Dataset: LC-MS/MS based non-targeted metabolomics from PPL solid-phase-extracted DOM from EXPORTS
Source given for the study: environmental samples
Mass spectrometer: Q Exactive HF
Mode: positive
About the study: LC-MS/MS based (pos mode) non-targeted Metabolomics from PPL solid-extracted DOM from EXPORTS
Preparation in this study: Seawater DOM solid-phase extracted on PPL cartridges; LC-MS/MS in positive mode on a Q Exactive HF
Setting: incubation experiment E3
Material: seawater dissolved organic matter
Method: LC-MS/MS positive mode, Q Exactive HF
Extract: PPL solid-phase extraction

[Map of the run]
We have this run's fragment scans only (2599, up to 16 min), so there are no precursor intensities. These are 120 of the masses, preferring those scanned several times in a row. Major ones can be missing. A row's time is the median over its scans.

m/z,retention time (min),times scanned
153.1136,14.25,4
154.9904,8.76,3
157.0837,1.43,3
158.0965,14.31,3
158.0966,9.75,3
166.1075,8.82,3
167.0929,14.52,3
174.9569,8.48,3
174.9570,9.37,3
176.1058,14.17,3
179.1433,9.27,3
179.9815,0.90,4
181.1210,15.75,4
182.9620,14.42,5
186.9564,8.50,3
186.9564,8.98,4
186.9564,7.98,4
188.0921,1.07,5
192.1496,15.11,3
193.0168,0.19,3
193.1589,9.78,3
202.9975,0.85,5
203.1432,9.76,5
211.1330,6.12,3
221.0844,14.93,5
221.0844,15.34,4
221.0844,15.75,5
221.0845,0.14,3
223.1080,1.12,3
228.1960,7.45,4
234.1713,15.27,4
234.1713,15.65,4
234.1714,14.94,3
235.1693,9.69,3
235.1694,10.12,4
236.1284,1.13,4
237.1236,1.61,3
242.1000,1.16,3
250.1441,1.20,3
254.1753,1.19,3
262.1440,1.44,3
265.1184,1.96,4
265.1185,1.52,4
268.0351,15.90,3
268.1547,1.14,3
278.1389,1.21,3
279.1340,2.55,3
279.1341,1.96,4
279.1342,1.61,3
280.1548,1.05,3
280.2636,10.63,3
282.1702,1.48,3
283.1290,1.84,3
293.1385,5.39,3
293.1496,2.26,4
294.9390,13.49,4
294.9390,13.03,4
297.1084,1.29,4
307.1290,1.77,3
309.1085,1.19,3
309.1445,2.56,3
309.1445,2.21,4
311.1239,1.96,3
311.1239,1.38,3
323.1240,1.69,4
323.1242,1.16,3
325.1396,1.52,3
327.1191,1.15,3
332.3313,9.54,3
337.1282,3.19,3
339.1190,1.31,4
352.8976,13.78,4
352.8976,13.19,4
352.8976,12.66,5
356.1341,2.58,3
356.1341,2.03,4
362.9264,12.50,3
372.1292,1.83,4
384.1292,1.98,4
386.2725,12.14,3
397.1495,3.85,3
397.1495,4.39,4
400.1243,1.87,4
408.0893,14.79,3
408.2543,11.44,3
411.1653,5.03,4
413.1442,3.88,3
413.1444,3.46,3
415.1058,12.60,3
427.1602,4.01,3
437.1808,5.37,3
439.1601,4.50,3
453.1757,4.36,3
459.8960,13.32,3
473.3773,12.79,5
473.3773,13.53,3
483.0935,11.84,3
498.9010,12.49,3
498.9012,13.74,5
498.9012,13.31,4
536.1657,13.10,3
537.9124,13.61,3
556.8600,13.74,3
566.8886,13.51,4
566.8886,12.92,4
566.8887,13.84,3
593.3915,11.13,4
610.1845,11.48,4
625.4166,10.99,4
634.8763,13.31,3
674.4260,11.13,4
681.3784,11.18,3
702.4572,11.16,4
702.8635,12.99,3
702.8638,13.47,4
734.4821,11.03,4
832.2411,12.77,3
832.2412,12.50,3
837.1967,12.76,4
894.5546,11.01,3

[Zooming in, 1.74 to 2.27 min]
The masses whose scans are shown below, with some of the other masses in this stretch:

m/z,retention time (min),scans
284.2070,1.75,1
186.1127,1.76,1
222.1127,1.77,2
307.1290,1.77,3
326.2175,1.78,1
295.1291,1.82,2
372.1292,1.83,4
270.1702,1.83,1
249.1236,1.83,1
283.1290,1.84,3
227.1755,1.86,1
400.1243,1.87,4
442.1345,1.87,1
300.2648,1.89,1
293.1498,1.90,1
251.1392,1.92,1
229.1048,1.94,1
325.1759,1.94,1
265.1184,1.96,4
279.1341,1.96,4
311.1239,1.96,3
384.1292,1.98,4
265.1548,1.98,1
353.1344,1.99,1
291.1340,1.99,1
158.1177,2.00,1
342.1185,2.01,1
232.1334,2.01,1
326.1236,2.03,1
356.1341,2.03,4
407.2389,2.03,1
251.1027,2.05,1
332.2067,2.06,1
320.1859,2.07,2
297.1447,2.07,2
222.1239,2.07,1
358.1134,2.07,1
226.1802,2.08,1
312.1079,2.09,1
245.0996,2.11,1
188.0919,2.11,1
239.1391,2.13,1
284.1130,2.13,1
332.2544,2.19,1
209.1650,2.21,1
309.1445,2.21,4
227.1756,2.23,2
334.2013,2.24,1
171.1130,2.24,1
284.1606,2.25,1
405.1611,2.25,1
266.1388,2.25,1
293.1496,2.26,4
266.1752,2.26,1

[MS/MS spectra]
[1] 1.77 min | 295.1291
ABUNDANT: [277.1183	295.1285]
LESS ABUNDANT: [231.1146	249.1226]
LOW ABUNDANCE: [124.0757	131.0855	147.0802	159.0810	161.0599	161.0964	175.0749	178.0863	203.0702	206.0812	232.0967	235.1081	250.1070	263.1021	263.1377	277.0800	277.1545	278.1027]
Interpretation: Ion formula C14H19N2O5+; adduct and structure open.
Peaks: 124.0757 C7H10NO+ | 131.0855 C10H11+ | 147.0802 C10H11O+ | 159.0810 C11H11O+ | 161.0599 C10H9O2+ | 161.0964 C11H13O+ | 175.0749 C11H11O2+ | 178.0863 C10H12NO2+ | 203.0702 C12H11O3+ (loss of C2H8N2O2) | 206.0812 C11H12NO3+ (loss of C3H7NO2) | 232.0967 C13H14NO3+ (loss of CH5NO2) | 235.1081 C12H15N2O3+ (loss of C2H4O2) | 277.1183 C14H17N2O4+ (loss of H2O) | 278.1027 C14H16NO5+ (loss of NH3) | 295.1285 C14H19N2O5+ (precursor)
Candidates for C14H18N2O5 [M+H]+, with the chance of each: NC(=O)CCC(NC(Cc1ccccc1)C(=O)O)C(=O)O, p=0.17 | Aspartame, COC(=O)C(Cc1ccccc1)NC(=O)C(N)CC(=O)O, p=0.06 | Glutamylphenylalanine, NC(CCC(=O)NC(Cc1ccccc1)C(=O)O)C(=O)O, p=0.03 | something else, p=0.74

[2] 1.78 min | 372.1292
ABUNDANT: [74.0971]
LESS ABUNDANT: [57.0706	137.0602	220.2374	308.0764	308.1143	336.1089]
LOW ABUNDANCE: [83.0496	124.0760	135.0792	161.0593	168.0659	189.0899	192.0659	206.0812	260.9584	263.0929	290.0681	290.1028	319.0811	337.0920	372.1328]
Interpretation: Ion formula probably C16H22NO9+.
Peaks: 57.0706 C4H9+ | 74.0971 C4H12N+ | 83.0496 C5H7O+ | 124.0760 C7H10NO+ | 137.0602 C8H9O2+ | 161.0593 C10H9O2+ | 168.0659 C8H10NO3+ | 192.0659 C10H10NO3+ | 206.0812 C11H12NO3+ | 263.0929 C14H15O5+ | 290.1028 C15H16NO5+ | 308.1143 C15H18NO6+ (loss of CH2O2 + H2O) | 336.1089 C16H18NO7+ (loss of 2 H2O) | 337.0920 C16H17O8+ (loss of H2O + NH3) | 372.1328 C16H22NO9+ (precursor)

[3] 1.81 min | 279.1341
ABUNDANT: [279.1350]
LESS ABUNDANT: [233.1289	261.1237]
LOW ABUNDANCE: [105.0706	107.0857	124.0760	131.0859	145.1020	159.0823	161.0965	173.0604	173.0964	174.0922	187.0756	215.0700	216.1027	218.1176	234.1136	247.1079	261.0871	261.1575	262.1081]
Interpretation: Ion formula probably C14H19N2O4+.
Peaks: 105.0706 C8H9+ | 107.0857 C8H11+ | 124.0760 C7H10NO+ | 131.0859 C10H11+ | 145.1020 C11H13+ | 161.0965 C11H13O+ | 173.0604 C11H9O2+ | 173.0964 C12H13O+ | 174.0922 C11H12NO+ | 187.0756 C12H11O2+ (loss of C2H8N2O2) | 215.0700 C13H11O3+ | 216.1027 C13H14NO2+ (loss of CH5NO2) | 218.1176 C13H16NO2+ (loss of CH3NO2) | 233.1289 C13H17N2O2+ (loss of CH2O2) | 234.1136 C13H16NO3+ (loss of CH3NO) | 247.1079 C13H15N2O3+ (loss of CH4O) | 261.1237 C14H17N2O3+ (loss of H2O) | 262.1081 C14H16NO4+ (loss of NH3) | 279.1350 C14H19N2O4+ (precursor)

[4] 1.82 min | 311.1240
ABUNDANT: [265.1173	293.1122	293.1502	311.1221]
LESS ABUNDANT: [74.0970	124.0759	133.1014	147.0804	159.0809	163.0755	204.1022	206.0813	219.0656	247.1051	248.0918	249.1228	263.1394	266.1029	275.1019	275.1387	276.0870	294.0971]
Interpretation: Mass differences fit NH3 to 294.0971, H2O + NH3 to 276.0870, CH3NO to 266.1029. By mass alone: 133.1014 C10H13+, 124.0759 C7H10NO+, 74.0970 C4H12N+.

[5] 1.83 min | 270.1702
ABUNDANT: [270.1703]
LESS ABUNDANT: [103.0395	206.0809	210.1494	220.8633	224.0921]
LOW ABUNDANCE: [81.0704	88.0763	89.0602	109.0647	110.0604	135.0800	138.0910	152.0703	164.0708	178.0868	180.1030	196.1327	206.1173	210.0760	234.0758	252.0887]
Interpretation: Ion formula probably C14H24NO4+.
Peaks: 81.0704 C6H9+ | 88.0763 C4H10NO+ | 103.0395 C4H7O3+ | 109.0647 C7H9O+ | 110.0604 C6H8NO+ | 135.0800 C9H11O+ | 138.0910 C8H12NO+ | 152.0703 C8H10NO2+ | 180.1030 C10H14NO2+ (loss of C4H10O2) | 206.1173 C12H16NO2+ | 210.1494 C12H20NO2+ (loss of C2H4O2) | 270.1703 C14H24NO4+ (precursor)
Candidates for C14H23NO4 [M+H]+, with the chance of each: diethyl 9-azabicyclo[3.3.1]nonane-3,7-dicarboxylate, CCOC(=O)C1CC2CC(C(=O)OCC)CC(C1)N2, p=0.15 | CCOC1OC(C(N)=O)=CC(C2CC2)C1CCCO, p=0.03 | something else, p=0.82

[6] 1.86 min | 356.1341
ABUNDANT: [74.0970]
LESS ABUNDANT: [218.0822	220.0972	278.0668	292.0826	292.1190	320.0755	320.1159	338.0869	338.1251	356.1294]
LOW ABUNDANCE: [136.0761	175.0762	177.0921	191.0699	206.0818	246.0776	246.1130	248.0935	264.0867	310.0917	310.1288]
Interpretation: Ion formula C16H22NO8+; adduct and structure open.
Peaks: 74.0970 C4H12N+ | 136.0761 C8H10NO+ | 175.0762 C11H11O2+ | 177.0921 C11H13O2+ | 206.0818 C11H12NO3+ | 218.0822 C12H12NO3+ | 220.0972 C12H14NO3+ | 246.0776 C13H12NO4+ | 246.1130 C14H16NO3+ | 248.0935 C13H14NO4+ | 264.0867 C13H14NO5+ (loss of C3H8O3) | 278.0668 C13H12NO6+ | 292.0826 C14H14NO6+ | 292.1190 C15H18NO5+ (loss of CH2O2 + H2O) | 310.1288 C15H20NO6+ (loss of CH2O2) | 338.1251 C16H20NO7+ (loss of H2O)

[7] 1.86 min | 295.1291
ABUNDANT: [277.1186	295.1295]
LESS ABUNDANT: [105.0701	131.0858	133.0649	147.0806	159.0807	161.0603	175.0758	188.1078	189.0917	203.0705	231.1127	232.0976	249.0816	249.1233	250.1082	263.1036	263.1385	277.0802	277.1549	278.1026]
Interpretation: Ion formula C14H19N2O5+; adduct and structure open.
Peaks: 105.0701 C8H9+ | 131.0858 C10H11+ | 133.0649 C9H9O+ | 147.0806 C10H11O+ | 159.0807 C11H11O+ | 161.0603 C10H9O2+ | 175.0758 C11H11O2+ | 188.1078 C12H14NO+ | 189.0917 C12H13O2+ | 203.0705 C12H11O3+ (loss of C2H8N2O2) | 231.1127 C13H15N2O2+ (loss of CH2O2 + H2O) | 232.0976 C13H14NO3+ (loss of CH5NO2) | 249.1233 C13H17N2O3+ (loss of CH2O2) | 250.1082 C13H16NO4+ (loss of CH3NO) | 263.1036 C13H15N2O4+ (loss of CH4O) | 277.1186 C14H17N2O4+ (loss of H2O) | 278.1026 C14H16NO5+ (loss of NH3) | 295.1295 C14H19N2O5+ (precursor)

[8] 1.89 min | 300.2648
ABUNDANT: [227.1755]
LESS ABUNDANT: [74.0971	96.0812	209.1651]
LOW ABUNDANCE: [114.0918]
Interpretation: Ion formula probably C16H34N3O2+.
Peaks: 74.0971 C4H12N+ | 96.0812 C6H10N+ | 114.0918 C6H12NO+ | 227.1755 C12H23N2O2+ (loss of C4H11N)

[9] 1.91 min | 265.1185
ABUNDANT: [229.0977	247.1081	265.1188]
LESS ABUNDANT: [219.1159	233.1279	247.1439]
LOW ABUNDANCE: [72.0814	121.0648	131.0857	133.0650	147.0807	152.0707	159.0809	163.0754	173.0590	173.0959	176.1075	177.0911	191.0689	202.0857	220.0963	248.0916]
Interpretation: Ion formula C13H17N2O4+; adduct and structure open.
Peaks: 72.0814 C4H10N+ | 121.0648 C8H9O+ | 131.0857 C10H11+ | 133.0650 C9H9O+ | 147.0807 C10H11O+ | 152.0707 C8H10NO2+ | 159.0809 C11H11O+ | 163.0754 C10H11O2+ | 173.0959 C12H13O+ (loss of CH4N2O3) | 176.1075 C11H14NO+ (loss of C2H3NO3) | 177.0911 C11H13O2+ (loss of C2H4N2O2) | 229.0977 C13H13N2O2+ (loss of 2 H2O) | 247.1081 C13H15N2O3+ (loss of H2O) | 248.0916 C13H14NO4+ (loss of NH3) | 265.1188 C13H17N2O4+ (precursor)

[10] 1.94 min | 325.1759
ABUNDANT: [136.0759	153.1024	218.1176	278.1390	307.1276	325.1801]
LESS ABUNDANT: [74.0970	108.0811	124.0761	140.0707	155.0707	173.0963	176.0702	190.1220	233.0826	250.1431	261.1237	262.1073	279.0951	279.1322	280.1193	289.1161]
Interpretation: Mass differences fit C2H7N to 280.1193. By mass alone: 155.0707 C8H11O3+, 153.1024 C8H13N2O+, 140.0707 C7H10NO2+, 136.0759 C8H10NO+, 124.0761 C7H10NO+, 108.0811 C7H10N+, 74.0970 C4H12N+. Commonly read as 136.0759 (tyrosine immonium), though other structures fit.

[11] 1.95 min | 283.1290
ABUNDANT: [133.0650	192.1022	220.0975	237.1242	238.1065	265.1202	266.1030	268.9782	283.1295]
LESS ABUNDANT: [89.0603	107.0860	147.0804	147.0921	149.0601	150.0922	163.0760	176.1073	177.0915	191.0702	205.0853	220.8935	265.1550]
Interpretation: Ion formula probably C13H19N2O5+.
Peaks: 89.0603 C4H9O2+ | 107.0860 C8H11+ | 133.0650 C9H9O+ | 147.0804 C10H11O+ | 147.0921 C9H11N2+ | 149.0601 C9H9O2+ | 150.0922 C9H12NO+ | 163.0760 C10H11O2+ | 176.1073 C11H14NO+ | 177.0915 C11H13O2+ | 191.0702 C11H11O3+ (loss of C2H8N2O2) | 192.1022 C11H14NO2+ (loss of C2H5NO3) | 220.0975 C12H14NO3+ (loss of CH5NO2) | 237.1242 C12H17N2O3+ (loss of CH2O2) | 266.1030 C13H16NO5+ (loss of NH3) | 283.1295 C13H19N2O5+ (precursor)

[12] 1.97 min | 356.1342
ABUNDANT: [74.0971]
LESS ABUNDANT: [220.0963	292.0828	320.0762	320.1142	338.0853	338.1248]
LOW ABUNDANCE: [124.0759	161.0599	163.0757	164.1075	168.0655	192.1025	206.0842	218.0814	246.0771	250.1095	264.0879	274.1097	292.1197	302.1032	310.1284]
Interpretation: Ion formula C16H22NO8+; adduct and structure open.
Peaks: 74.0971 C4H12N+ | 124.0759 C7H10NO+ | 161.0599 C10H9O2+ | 163.0757 C10H11O2+ | 164.1075 C10H14NO+ | 168.0655 C8H10NO3+ | 192.1025 C11H14NO2+ | 218.0814 C12H12NO3+ | 246.0771 C13H12NO4+ | 264.0879 C13H14NO5+ (loss of C3H8O3) | 292.0828 C14H14NO6+ | 292.1197 C15H18NO5+ (loss of CH2O2 + H2O) | 302.1032 C16H16NO5+ (loss of 3 H2O) | 310.1284 C15H20NO6+ (loss of CH2O2) | 320.1142 C16H18NO6+ (loss of 2 H2O) | 338.1248 C16H20NO7+ (loss of H2O)

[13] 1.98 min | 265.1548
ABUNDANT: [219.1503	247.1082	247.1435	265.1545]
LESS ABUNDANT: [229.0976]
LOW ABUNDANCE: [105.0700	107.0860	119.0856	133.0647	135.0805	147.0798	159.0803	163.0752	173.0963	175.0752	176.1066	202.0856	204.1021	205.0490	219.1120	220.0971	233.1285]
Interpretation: Ion formula C14H21N2O3+; adduct and structure open.

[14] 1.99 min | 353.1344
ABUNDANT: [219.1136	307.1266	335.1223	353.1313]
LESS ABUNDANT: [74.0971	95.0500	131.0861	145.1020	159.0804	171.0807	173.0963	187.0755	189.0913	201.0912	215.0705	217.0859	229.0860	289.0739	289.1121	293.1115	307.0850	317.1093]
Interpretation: Ion formula probably C16H21N2O7+. This scan alone may not settle the call.
Peaks: 74.0971 C4H12N+ | 95.0500 C6H7O+ | 131.0861 C10H11+ | 145.1020 C11H13+ | 159.0804 C11H11O+ | 171.0807 C12H11O+ | 173.0963 C12H13O+ | 187.0755 C12H11O2+ | 189.0913 C12H13O2+ | 201.0912 C13H13O2+ | 215.0705 C13H11O3+ | 217.0859 C13H13O3+ | 219.1136 C12H15N2O2+ | 229.0860 C14H13O3+ | 353.1313 C16H21N2O7+ (precursor)

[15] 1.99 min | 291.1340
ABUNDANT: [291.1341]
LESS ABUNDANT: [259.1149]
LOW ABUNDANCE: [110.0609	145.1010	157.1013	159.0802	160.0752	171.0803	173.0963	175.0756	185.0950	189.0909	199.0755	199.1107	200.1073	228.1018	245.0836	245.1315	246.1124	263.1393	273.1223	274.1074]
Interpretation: Ion formula C15H19N2O4+; adduct and structure open.
Peaks: 110.0609 C6H8NO+ | 145.1010 C11H13+ | 157.1013 C12H13+ | 159.0802 C11H11O+ | 160.0752 C10H10NO+ | 171.0803 C12H11O+ | 173.0963 C12H13O+ | 175.0756 C11H11O2+ | 189.0909 C12H13O2+ | 199.0755 C13H11O2+ (loss of C2H8N2O2) | 200.1073 C13H14NO+ (loss of C2H5NO3) | 228.1018 C14H14NO2+ (loss of CH5NO2) | 246.1124 C14H16NO3+ (loss of CH3NO) | 263.1393 C14H19N2O3+ (loss of CO) | 274.1074 C15H16NO4+ (loss of NH3) | 291.1341 C15H19N2O4+ (precursor)

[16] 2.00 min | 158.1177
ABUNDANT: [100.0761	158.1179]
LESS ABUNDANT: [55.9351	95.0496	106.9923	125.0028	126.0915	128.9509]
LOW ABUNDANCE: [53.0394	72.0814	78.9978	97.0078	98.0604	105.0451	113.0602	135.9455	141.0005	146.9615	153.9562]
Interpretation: Ion C8H16NO2+, likely [M+H]+ of C8H15NO2; structure open.
Peaks: 53.0394 C4H5+ | 72.0814 C4H10N+ (loss of C4H6O2) | 95.0496 C6H7O+ | 98.0604 C5H8NO+ (loss of C3H8O) | 100.0761 C5H10NO+ (loss of C3H6O) | 113.0602 C6H9O2+ (loss of C2H7N) | 126.0915 C7H12NO+ (loss of CH4O) | 158.1179 C8H16NO2+ (precursor)

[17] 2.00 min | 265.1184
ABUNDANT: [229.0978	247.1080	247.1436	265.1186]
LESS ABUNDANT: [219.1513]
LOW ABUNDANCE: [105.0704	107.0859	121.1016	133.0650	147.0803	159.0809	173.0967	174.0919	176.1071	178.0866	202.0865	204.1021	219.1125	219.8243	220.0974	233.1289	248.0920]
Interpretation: Ion formula C13H17N2O4+; adduct and structure open.
Peaks: 105.0704 C8H9+ | 107.0859 C8H11+ | 121.1016 C9H13+ | 133.0650 C9H9O+ | 147.0803 C10H11O+ | 159.0809 C11H11O+ | 173.0967 C12H13O+ (loss of CH4N2O3) | 174.0919 C11H12NO+ (loss of C2H5NO3) | 176.1071 C11H14NO+ (loss of C2H3NO3) | 178.0866 C10H12NO2+ (loss of C3H5NO2) | 202.0865 C12H12NO2+ (loss of CH5NO2) | 204.1021 C12H14NO2+ (loss of CH3NO2) | 220.0974 C12H14NO3+ (loss of CH3NO) | 229.0978 C13H13N2O2+ (loss of 2 H2O) | 247.1080 C13H15N2O3+ (loss of H2O) | 248.0920 C13H14NO4+ (loss of NH3) | 265.1186 C13H17N2O4+ (precursor)

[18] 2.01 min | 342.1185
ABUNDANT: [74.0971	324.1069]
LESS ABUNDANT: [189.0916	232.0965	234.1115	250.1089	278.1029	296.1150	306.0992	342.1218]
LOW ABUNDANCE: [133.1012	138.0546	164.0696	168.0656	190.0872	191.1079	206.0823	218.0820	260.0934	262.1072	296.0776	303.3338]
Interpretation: Ion C15H20NO8+, likely [M+H]+ of C15H19NO8; structure open.
Peaks: 74.0971 C4H12N+ | 133.1012 C10H13+ | 138.0546 C7H8NO2+ | 168.0656 C8H10NO3+ | 189.0916 C12H13O2+ | 190.0872 C11H12NO2+ | 191.1079 C12H15O2+ | 206.0823 C11H12NO3+ | 218.0820 C12H12NO3+ | 250.1089 C13H16NO4+ (loss of C2H4O4) | 260.0934 C14H14NO4+ | 278.1029 C14H16NO5+ (loss of CH2O2 + H2O) | 296.0776 C13H14NO7+ (loss of C2H6O) | 306.0992 C15H16NO6+ (loss of 2 H2O) | 342.1218 C15H20NO8+ (precursor)

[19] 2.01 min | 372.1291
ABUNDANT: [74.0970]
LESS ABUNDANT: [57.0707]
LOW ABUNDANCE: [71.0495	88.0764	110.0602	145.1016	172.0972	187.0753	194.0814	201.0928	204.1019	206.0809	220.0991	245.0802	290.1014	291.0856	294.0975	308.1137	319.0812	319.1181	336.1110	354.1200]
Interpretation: Ion formula C16H22NO9+; adduct and structure open.
Peaks: 57.0707 C4H9+ | 71.0495 C4H7O+ | 74.0970 C4H12N+ | 88.0764 C4H10NO+ | 110.0602 C6H8NO+ | 145.1016 C11H13+ | 172.0972 C8H14NO3+ | 187.0753 C12H11O2+ | 194.0814 C10H12NO3+ | 204.1019 C12H14NO2+ | 206.0809 C11H12NO3+ | 294.0975 C14H16NO6+ (loss of C2H6O3) | 308.1137 C15H18NO6+ (loss of CH2O2 + H2O) | 319.0812 C16H15O7+ (loss of 2 H2O + NH3) | 354.1200 C16H20NO8+ (loss of H2O)

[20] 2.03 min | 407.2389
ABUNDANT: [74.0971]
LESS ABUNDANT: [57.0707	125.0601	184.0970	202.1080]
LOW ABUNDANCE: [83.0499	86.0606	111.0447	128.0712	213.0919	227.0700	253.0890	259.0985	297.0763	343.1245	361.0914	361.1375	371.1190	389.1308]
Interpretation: By mass alone: 128.0712 C6H10NO2+, 125.0601 C7H9O2+, 111.0447 C6H7O2+, 86.0606 C4H8NO+, 83.0499 C5H7O+, 74.0971 C4H12N+. Formula candidates: C18H35N2O8+ 0.45.

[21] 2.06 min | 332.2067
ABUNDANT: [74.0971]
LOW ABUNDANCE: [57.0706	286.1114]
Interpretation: Formula candidates: C16H30NO6+ 0.85. If C16H30NO6+: peaks explained: 74.0971 C4H12N+, 57.0706 C4H9+.

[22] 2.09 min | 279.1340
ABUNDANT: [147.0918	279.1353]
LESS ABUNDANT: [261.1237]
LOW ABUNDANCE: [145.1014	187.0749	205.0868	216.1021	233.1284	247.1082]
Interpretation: Ion C14H19N2O4+, likely [M+H]+ of C14H18N2O4; structure open.
Peaks: 145.1014 C11H13+ | 147.0918 C9H11N2+ | 205.0868 C12H13O3+ (loss of C2H6N2O) | 216.1021 C13H14NO2+ (loss of CH5NO2) | 233.1284 C13H17N2O2+ (loss of CH2O2) | 247.1082 C13H15N2O3+ (loss of CH4O) | 261.1237 C14H17N2O3+ (loss of H2O) | 279.1353 C14H19N2O4+ (precursor)
Candidates for C14H18N2O4 [M+H]+, with the chance of each: alpha-ribazole, Cc1cc2ncn(C3OC(CO)C(O)C3O)c2cc1C, p=0.12 | something else, p=0.88

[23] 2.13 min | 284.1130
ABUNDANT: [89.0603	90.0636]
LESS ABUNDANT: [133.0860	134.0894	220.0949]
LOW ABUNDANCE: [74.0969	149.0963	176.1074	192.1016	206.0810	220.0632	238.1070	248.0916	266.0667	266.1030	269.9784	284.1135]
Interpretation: Ion formula C13H18NO6+; adduct and structure open.
Peaks: 74.0969 C4H12N+ | 89.0603 C4H9O2+ | 133.0860 C6H13O3+ | 149.0963 C10H13O+ | 176.1074 C11H14NO+ | 192.1016 C11H14NO2+ (loss of C2H4O4) | 206.0810 C11H12NO3+ (loss of C2H6O3) | 248.0916 C13H14NO4+ (loss of 2 H2O) | 266.1030 C13H16NO5+ (loss of H2O) | 284.1135 C13H18NO6+ (precursor)

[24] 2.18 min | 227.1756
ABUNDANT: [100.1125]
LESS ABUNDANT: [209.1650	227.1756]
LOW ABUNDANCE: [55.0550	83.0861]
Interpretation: Ion formula C12H23N2O2+; adduct and structure open.
Peaks: 55.0550 C4H7+ | 83.0861 C6H11+ | 100.1125 C6H14N+ | 209.1650 C12H21N2O+ (loss of H2O) | 227.1756 C12H23N2O2+ (precursor)

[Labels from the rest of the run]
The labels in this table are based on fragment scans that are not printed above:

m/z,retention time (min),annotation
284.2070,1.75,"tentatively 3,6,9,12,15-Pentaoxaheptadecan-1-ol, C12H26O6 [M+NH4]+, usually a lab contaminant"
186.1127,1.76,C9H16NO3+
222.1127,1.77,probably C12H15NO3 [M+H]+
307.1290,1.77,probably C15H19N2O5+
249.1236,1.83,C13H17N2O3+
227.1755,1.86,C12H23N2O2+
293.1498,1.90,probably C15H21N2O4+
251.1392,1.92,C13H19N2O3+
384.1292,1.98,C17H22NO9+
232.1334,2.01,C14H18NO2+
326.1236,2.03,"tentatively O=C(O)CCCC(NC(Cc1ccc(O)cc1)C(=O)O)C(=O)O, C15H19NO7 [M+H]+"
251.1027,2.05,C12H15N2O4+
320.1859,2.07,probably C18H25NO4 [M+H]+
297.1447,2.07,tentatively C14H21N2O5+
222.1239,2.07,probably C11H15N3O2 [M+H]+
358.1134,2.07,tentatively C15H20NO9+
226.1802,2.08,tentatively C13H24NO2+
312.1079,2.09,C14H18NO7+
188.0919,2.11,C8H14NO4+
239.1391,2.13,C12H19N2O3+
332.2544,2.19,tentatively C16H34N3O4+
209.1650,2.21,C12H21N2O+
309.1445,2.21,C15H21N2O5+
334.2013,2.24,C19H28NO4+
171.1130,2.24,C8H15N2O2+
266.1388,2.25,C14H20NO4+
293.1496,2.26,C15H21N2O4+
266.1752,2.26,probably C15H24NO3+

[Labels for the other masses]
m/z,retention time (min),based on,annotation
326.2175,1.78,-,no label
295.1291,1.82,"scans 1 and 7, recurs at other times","C14H19N2O5+ (perhaps background, or a peak's tail)"
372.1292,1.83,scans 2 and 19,tentatively C16H22NO9+
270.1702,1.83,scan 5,tentatively C14H24NO4+
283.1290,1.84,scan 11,tentatively C13H19N2O5+
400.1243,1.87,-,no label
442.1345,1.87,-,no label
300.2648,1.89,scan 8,tentatively C16H34N3O2+
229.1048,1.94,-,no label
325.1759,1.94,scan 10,no label
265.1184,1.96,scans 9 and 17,C13H17N2O4+
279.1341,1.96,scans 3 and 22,probably C14H18N2O4 [M+H]+
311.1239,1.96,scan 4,no label
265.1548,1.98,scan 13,probably C14H21N2O3+
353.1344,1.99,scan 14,tentatively C16H21N2O7+
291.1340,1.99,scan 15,C15H19N2O4+
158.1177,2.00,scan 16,probably C8H15NO2 [M+H]+
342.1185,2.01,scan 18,probably C15H19NO8 [M+H]+
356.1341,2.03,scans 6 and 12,C16H22NO8+
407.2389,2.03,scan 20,no label
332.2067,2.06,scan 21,no label
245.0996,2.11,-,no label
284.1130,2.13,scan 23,C13H18NO6+
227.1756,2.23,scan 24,C12H23N2O2+
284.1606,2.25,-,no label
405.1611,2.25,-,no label